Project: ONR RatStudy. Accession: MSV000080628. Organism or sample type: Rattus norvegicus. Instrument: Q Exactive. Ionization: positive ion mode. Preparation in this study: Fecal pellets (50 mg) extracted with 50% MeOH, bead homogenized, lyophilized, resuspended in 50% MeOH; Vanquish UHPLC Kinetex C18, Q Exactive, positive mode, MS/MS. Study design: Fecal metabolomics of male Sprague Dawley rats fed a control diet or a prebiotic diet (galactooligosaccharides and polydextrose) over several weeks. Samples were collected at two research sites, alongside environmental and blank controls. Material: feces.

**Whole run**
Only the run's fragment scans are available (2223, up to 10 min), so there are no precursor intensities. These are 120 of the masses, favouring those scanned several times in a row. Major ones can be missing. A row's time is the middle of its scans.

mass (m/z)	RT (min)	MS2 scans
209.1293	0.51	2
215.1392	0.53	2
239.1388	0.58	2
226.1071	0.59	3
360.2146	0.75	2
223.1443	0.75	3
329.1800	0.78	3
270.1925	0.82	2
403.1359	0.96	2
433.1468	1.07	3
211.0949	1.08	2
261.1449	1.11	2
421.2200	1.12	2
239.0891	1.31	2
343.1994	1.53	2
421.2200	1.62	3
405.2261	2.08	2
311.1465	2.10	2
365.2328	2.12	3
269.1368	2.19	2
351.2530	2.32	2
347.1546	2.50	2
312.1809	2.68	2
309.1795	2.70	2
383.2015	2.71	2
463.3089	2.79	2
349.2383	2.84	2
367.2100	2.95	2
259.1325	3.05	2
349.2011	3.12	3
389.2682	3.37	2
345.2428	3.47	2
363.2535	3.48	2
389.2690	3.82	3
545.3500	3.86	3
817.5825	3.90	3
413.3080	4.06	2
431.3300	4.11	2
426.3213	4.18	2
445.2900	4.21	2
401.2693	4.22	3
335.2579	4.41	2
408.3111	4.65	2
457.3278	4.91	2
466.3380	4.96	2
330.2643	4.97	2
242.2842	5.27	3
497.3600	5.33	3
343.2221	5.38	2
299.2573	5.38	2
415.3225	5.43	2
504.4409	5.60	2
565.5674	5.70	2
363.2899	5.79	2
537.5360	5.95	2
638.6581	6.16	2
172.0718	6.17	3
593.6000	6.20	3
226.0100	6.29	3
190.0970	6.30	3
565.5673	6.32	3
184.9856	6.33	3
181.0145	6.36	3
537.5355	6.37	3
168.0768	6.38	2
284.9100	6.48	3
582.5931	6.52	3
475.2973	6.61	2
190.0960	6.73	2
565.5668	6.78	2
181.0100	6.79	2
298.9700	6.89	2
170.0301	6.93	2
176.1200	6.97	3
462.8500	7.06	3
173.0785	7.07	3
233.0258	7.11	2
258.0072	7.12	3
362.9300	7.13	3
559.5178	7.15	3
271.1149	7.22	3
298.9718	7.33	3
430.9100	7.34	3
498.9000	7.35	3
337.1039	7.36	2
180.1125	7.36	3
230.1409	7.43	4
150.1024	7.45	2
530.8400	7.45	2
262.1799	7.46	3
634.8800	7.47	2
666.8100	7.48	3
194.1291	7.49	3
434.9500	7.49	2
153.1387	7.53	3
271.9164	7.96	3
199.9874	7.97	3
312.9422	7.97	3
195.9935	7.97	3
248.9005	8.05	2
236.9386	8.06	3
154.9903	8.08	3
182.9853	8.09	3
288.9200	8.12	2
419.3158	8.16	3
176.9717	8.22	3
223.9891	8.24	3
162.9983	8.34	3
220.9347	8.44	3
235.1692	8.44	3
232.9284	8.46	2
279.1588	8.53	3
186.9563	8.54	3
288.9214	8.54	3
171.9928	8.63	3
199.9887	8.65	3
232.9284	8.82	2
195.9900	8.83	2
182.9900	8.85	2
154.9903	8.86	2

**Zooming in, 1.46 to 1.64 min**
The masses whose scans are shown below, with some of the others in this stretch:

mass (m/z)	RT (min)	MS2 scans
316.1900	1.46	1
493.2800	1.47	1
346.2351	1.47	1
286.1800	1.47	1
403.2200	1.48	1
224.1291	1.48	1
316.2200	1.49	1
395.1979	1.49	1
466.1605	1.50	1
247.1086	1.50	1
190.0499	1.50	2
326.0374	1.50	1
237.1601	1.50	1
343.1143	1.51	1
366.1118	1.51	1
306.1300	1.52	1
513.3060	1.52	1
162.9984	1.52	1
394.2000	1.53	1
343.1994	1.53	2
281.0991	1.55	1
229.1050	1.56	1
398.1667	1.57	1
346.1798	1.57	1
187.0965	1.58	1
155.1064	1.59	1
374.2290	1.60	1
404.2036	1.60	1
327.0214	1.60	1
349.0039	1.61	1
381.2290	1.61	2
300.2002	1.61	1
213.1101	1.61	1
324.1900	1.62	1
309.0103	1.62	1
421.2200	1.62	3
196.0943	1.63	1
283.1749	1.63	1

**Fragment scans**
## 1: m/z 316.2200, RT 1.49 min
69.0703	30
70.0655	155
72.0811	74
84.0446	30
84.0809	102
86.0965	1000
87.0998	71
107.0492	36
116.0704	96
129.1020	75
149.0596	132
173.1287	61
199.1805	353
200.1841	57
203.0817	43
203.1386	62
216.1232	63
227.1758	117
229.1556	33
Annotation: By mass alone: 116.0704 C5H10NO2+, 86.0965 C5H12N+, 84.0809 C5H10N+, 72.0811 C4H10N+, 70.0655 C4H8N+.

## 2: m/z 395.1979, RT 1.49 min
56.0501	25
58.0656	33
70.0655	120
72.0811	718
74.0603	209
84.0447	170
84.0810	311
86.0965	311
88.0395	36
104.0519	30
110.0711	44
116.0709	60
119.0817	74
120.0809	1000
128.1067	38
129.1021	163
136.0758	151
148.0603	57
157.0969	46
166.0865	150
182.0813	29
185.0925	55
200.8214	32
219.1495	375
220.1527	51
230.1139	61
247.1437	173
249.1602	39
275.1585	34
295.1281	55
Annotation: By mass alone: 120.0809 C8H10N+, 116.0709 C5H10NO2+, 86.0965 C5H12N+, 84.0810 C5H10N+, 84.0447 C4H6NO+, 74.0603 C3H8NO+, 72.0811 C4H10N+, 70.0655 C4H8N+. Formula candidates: C23H27N2O4+ 0.11.

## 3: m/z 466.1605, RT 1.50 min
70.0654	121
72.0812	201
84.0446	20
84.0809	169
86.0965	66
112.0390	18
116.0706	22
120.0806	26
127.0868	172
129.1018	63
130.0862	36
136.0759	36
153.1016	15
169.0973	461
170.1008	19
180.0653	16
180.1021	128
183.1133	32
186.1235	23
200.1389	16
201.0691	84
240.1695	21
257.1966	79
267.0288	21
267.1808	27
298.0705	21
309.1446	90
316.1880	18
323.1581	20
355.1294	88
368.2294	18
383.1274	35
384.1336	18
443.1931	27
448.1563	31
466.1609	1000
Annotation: By mass alone: 120.0806 C8H10N+, 86.0965 C5H12N+, 84.0809 C5H10N+, 72.0812 C4H10N+, 70.0654 C4H8N+. Formula candidates: C24H24N3O7+ 0.22.

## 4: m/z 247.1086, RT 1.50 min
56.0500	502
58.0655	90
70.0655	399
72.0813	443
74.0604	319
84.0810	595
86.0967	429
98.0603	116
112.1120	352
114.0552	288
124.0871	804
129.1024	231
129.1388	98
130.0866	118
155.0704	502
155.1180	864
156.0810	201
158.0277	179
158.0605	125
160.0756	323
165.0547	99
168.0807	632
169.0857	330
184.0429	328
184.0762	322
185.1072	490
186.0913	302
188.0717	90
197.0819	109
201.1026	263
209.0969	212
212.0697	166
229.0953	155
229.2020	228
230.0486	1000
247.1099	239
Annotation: Losses from the precursor: CH2O2 to 201.1026. By mass alone: 156.0810 C11H10N+, 114.0552 C5H8NO2+, 84.0810 C5H10N+, 74.0604 C3H8NO+, 72.0813 C4H10N+, 70.0655 C4H8N+, 58.0655 C3H8N+, 56.0500 C3H6N+.

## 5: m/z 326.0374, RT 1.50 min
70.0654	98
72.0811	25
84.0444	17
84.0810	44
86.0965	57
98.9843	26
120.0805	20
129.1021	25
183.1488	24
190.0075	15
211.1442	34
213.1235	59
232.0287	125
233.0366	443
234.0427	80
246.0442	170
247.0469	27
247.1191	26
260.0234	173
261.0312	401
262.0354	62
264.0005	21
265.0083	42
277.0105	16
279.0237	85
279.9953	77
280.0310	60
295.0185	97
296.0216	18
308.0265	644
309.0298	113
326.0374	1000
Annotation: Likely Urothion, CSc1c(C(O)CO)sc2nc3nc(N)[nH]c(=O)c3nc12 (C11H11N5O3S2, [M+H]+). Class: Pteridines and derivatives.
Peak formulas, by exact mass: 326.0374 = C11H12N5O3S2+ (precursor) | 308.0265 = C11H10N5O2S2+ (H2O lost) | 295.0185 = C10H9N5O2S2+• | 280.0310 = C10H10N5OS2+ (CH2O2 lost) | 279.9953 = C9H6N5O2S2+ (C2H6O lost) | 279.0237 = C10H9N5OS2+• | 261.0312 = C10H7N5O2S+• | 260.0234 = C10H6N5O2S+ | 246.0442 = C10H8N5OS+ (CH4O2S lost) | 232.0287 = C9H6N5OS+ (C2H6O2S lost) | 70.0654 = C4H8N+
Possible structures for C11H11N5O3S2 [M+H]+ (probability): 77% Urothion, CSc1c(C(O)CO)sc2nc3nc(N)[nH]c(=O)c3nc12 | 23% none of these

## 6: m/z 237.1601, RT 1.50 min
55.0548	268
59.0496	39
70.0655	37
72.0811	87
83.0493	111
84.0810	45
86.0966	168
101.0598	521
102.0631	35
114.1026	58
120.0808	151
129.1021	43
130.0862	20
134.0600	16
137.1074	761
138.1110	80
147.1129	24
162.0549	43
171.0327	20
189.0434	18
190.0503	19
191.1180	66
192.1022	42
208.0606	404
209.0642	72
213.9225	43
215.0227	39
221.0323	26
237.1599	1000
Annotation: The ion is C13H21N2O2+. This scan alone may not settle the call.
Peak formulas, by exact mass: 237.1599 = C13H21N2O2+ (precursor) | 192.1022 = C11H14NO2+ (C2H7N lost) | 191.1180 = C11H15N2O+ (C2H6O lost) | 137.1074 = C8H13N2+ | 129.1021 = C6H13N2O+ | 120.0808 = C8H10N+ | 101.0598 = C5H9O2+ | 86.0966 = C5H12N+ | 84.0810 = C5H10N+ | 83.0493 = C5H7O+ | 72.0811 = C4H10N+ | 70.0655 = C4H8N+ | 59.0496 = C3H7O+ | 55.0548 = C4H7+

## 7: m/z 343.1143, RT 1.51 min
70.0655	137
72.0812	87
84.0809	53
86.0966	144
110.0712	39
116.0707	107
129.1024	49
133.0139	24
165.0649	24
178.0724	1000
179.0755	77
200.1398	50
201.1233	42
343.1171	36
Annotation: By mass alone: 116.0707 C5H10NO2+, 86.0966 C5H12N+, 84.0809 C5H10N+, 72.0812 C4H10N+, 70.0655 C4H8N+. Formula candidates: C15H23N2O3S2+ 0.18.

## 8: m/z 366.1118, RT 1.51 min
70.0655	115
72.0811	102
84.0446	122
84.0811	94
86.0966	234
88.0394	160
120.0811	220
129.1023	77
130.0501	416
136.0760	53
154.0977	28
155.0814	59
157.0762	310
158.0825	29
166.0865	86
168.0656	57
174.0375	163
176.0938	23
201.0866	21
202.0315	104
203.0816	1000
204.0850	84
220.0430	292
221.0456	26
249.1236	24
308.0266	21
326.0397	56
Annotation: Ion formula probably C16H20N3O5S+.
Peak formulas, by exact mass: 220.0430 = C11H10NO2S+ | 203.0816 = C11H11N2O2+ | 202.0315 = C11H8NOS+ | 174.0375 = C10H8NS+ | 168.0656 = C8H10NO3+ | 166.0865 = C9H12NO2+ | 157.0762 = C10H9N2+ | 155.0814 = C7H11N2O2+ | 136.0760 = C8H10NO+ | 130.0501 = C5H8NO3+ | 129.1023 = C6H13N2O+ | 120.0811 = C8H10N+ | 88.0394 = C3H6NO2+ | 86.0966 = C5H12N+ | 84.0811 = C5H10N+ | 84.0446 = C4H6NO+ | 72.0811 = C4H10N+ | 70.0655 = C4H8N+
Possible structures for C16H19N3O5S [M+H]+ (probability): 17% CC(=O)NC(CSC(c1c[nH]c2ccccc12)C(N)C(=O)O)C(=O)O (in silico) | 83% none of these

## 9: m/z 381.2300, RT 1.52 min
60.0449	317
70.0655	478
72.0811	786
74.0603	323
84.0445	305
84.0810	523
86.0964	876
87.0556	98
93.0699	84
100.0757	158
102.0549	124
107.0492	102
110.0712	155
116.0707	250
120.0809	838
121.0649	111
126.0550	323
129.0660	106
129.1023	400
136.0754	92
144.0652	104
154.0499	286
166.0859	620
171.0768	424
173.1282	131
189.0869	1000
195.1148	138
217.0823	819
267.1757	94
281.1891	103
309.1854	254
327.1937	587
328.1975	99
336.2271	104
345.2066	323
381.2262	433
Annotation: By mass alone: 144.0652 C6H10NO3+, 120.0809 C8H10N+, 116.0707 C5H10NO2+, 102.0549 C4H8NO2+, 93.0699 C7H9+, 87.0556 C3H7N2O+, 86.0964 C5H12N+, 84.0810 C5H10N+, 84.0445 C4H6NO+, 74.0603 C3H8NO+, 72.0811 C4H10N+, 70.0655 C4H8N+, 60.0449 C2H6NO+.

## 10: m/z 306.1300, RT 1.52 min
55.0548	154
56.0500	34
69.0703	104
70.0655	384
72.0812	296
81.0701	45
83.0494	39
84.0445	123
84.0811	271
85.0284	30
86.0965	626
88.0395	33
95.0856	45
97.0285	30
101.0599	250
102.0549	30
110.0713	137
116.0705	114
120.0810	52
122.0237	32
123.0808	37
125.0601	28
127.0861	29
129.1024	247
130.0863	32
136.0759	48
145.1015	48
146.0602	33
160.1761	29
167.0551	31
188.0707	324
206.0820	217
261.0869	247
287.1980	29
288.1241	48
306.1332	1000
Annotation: By mass alone: 145.1015 C11H13+, 123.0808 C8H11O+, 120.0810 C8H10N+, 116.0705 C5H10NO2+, 95.0856 C7H11+, 88.0395 C3H6NO2+, 86.0965 C5H12N+, 84.0811 C5H10N+, 84.0445 C4H6NO+, 81.0701 C6H9+, 72.0812 C4H10N+, 70.0655 C4H8N+, 69.0703 C5H9+, 56.0500 C3H6N+, 55.0548 C4H7+.

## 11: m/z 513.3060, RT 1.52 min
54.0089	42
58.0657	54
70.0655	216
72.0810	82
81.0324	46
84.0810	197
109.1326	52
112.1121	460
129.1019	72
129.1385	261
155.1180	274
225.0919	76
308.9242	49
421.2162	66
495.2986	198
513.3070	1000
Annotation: Ion formula probably C23H41N6O7+. This scan alone may not settle the call.
Peak formulas, by exact mass: 513.3070 = C23H41N6O7+ (precursor) | 225.0919 = C15H13O2+ | 155.1180 = C8H15N2O+ | 129.1385 = C7H17N2+ | 129.1019 = C6H13N2O+ | 112.1121 = C7H14N+ | 84.0810 = C5H10N+ | 81.0324 = C3H3N3+• | 72.0810 = C4H10N+ | 70.0655 = C4H8N+ | 58.0657 = C3H8N+

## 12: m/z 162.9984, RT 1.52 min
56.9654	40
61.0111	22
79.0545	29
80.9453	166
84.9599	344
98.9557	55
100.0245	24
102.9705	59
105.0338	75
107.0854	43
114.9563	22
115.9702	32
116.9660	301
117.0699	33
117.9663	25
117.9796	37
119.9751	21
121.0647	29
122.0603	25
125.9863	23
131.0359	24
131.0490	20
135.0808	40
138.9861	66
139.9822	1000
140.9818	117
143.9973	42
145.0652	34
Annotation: Reads as inorganic or metal-containing ion.

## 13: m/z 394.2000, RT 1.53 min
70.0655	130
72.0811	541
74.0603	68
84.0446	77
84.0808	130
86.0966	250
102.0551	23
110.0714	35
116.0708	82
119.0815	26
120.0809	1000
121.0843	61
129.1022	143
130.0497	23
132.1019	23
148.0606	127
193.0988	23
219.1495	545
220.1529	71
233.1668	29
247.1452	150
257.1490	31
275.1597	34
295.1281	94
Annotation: C19H28N3O6+; most likely C19H27N3O6 as [M+H]+. No structure assigned. This scan alone may not settle the call.
Peak formulas, by exact mass: 295.1281 = C14H19N2O5+ (C5H9NO lost) | 247.1452 = C14H19N2O2+ | 219.1495 = C13H19N2O+ | 148.0606 = C5H10NO4+ | 129.1022 = C6H13N2O+ | 120.0809 = C8H10N+ | 116.0708 = C5H10NO2+ | 86.0966 = C5H12N+ | 84.0808 = C5H10N+ | 84.0446 = C4H6NO+ | 74.0603 = C3H8NO+ | 72.0811 = C4H10N+ | 70.0655 = C4H8N+
Possible structures for C19H27N3O6 [M+H]+ (probability): 19% Phe-Val-Glu, CC(C)C(NC(=O)C(N)Cc1ccccc1)C(=O)NC(CCC(=O)O)C(=O)O | 4% Val-Phe-Glu, CC(C)C(N)C(=O)NC(Cc1ccccc1)C(=O)NC(CCC(=O)O)C(=O)O | 77% none of these

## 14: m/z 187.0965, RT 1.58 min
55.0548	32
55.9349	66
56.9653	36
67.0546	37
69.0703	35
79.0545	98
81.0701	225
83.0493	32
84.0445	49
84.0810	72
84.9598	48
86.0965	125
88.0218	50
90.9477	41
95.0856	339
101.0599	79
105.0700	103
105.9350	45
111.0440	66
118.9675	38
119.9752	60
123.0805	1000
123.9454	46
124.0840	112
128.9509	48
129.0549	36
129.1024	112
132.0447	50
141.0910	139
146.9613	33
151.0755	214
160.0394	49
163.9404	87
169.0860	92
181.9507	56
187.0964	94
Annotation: Losses from the precursor: 2 H2O to 151.0755, CH2O2 to 141.0910, CH2O2 + H2O to 123.0805. By mass alone: 95.0856 C7H11+, 84.0810 C5H10N+, 81.0701 C6H9+, 79.0545 C6H7+.

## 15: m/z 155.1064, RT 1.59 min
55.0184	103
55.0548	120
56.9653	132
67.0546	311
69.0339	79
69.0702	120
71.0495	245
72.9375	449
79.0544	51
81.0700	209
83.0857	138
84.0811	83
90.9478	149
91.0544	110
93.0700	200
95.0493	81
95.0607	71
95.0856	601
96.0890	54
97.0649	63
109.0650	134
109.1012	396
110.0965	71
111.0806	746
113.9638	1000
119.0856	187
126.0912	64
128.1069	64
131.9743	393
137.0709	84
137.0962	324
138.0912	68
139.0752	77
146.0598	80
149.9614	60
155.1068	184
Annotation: The ion is C9H15O2+.
Peak formulas, by exact mass: 155.1068 = C9H15O2+ (precursor) | 139.0752 = C8H11O2+ (CH4 lost) | 137.0962 = C9H13O+ (H2O lost) | 119.0856 = C9H11+ (2 H2O lost) | 111.0806 = C7H11O+ (C2H4O lost) | 109.1012 = C8H13+ (CH2O2 lost) | 109.0650 = C7H9O+ (C2H6O lost) | 97.0649 = C6H9O+ (C3H6O lost) | 95.0856 = C7H11+ (C2H4O2 lost) | 95.0493 = C6H7O+ (C3H8O lost) | 93.0700 = C7H9+ (C2H6O2 lost) | 91.0544 = C7H7+ | 83.0857 = C6H11+ (C3H4O2 lost) | 81.0700 = C6H9+ (C3H6O2 lost) | 79.0544 = C6H7+ (C3H8O2 lost) | 71.0495 = C4H7O+ (C5H8O lost) | 69.0702 = C5H9+ (C4H6O2 lost) | 69.0339 = C4H5O+ (C5H10O lost) | 67.0546 = C5H7+ (C4H8O2 lost) | 55.0548 = C4H7+ | 55.0184 = C3H3O+
Possible structures (probability): 9% 5-pentyl-3H-furan-2-one, CCCCCC1=CCC(=O)O1 as [M+H]+ | 6% 4-oxononanoic acid, CCCCCC(=O)CCC(=O)O as [M+H-H2O]+ | 85% none of these

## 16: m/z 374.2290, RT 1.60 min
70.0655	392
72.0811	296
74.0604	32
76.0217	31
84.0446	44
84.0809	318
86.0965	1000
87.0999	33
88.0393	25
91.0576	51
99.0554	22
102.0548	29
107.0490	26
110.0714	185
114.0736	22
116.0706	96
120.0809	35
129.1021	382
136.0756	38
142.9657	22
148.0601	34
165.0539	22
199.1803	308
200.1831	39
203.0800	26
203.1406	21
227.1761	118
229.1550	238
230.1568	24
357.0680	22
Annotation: [M+H]+ of C17H31N3O6; a weak lead is Ile-Ile-Glu, CCC(C)C(N)C(=O)NC(C(=O)NC(CCC(=O)O)C(=O)O)C(C)CC or something close to it.
Peak formulas, by exact mass: 229.1550 = C11H21N2O3+ | 227.1761 = C12H23N2O2+ | 199.1803 = C11H23N2O+ | 129.1021 = C6H13N2O+ | 116.0706 = C5H10NO2+ | 110.0714 = C5H8N3+ | 86.0965 = C5H12N+ | 84.0809 = C5H10N+ | 84.0446 = C4H6NO+ | 72.0811 = C4H10N+ | 70.0655 = C4H8N+
Possible structures for C17H31N3O6 [M+H]+ (probability): 16% Ile-Ile-Glu, CCC(C)C(N)C(=O)NC(C(=O)NC(CCC(=O)O)C(=O)O)C(C)CC | 10% Leu-Leu-Glu, CC(C)CC(N)C(=O)NC(CC(C)C)C(=O)NC(CCC(=O)O)C(=O)O | 7% Ile-Leu-Glu, CCC(C)C(N)C(=O)NC(CC(C)C)C(=O)NC(CCC(=O)O)C(=O)O | 5% Leu-Ile-Glu, CCC(C)C(NC(=O)C(N)CC(C)C)C(=O)NC(CCC(=O)O)C(=O)O | 62% none of these

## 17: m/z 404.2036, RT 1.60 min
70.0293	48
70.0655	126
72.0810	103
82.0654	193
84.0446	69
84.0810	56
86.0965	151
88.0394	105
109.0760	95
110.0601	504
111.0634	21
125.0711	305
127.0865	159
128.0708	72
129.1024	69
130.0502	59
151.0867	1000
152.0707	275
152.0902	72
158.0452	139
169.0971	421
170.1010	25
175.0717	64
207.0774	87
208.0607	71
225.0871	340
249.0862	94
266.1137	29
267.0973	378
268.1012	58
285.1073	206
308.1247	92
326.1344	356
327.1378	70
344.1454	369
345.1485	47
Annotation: By mass alone: 130.0502 C5H8NO3+, 109.0760 C6H9N2+, 88.0394 C3H6NO2+, 86.0965 C5H12N+, 84.0810 C5H10N+, 84.0446 C4H6NO+, 82.0654 C5H8N+, 72.0810 C4H10N+, 70.0655 C4H8N+.

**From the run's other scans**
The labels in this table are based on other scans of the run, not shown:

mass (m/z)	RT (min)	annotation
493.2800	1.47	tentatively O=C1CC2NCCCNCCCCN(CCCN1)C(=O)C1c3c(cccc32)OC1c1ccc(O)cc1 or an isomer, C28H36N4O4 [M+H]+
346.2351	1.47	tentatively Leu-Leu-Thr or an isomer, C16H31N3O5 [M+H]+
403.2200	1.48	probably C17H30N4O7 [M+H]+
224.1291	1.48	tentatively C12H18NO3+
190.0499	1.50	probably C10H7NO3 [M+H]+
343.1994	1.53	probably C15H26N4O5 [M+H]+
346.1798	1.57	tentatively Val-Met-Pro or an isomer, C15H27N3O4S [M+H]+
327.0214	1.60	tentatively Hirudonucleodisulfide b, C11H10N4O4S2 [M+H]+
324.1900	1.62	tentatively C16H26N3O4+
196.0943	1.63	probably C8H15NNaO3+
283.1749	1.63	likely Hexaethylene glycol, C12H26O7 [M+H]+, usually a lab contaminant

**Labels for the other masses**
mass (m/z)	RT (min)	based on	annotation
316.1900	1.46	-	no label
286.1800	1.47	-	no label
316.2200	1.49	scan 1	no label
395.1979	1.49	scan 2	no label
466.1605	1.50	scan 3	no label
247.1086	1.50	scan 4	no label
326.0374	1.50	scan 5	likely Urothion, C11H11N5O3S2 [M+H]+
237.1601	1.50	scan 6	probably C13H21N2O2+
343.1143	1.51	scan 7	no label
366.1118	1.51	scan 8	tentatively C16H20N3O5S+
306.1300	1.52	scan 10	no label
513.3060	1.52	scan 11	tentatively C23H41N6O7+
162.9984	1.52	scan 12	probably an inorganic or metal-containing ion
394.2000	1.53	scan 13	probably C19H27N3O6 [M+H]+
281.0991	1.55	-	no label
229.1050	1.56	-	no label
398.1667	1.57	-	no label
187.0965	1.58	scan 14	no label
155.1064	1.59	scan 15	C9H15O2+
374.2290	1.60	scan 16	tentatively Ile-Ile-Glu or an isomer, C17H31N3O6 [M+H]+
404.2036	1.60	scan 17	no label
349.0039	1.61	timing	probably [M+Na]+ of the molecule that gives 327.0214 (tentatively Hirudonucleodisulfide b)
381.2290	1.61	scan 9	no label
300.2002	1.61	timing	probably [M+NH4]+ of the molecule that gives 283.1749 (likely Hexaethylene glycol), usually a lab contaminant
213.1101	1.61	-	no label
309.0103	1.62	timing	probably [M+H-H2O]+ of the molecule that gives 327.0214 (tentatively Hirudonucleodisulfide b)
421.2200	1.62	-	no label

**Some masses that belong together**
- At 1.60 min, 3 masses probably come from one molecule, tentatively Hirudonucleodisulfide b (C11H10N4O4S2): 327.0214 [M+H]+, 349.0039 [M+Na]+ and 309.0103 [M+H-H2O]+.
- At 1.63 min, 2 masses probably come from one molecule, likely Hexaethylene glycol (C12H26O7), usually a lab contaminant: 283.1749 [M+H]+ and 300.2002 [M+NH4]+.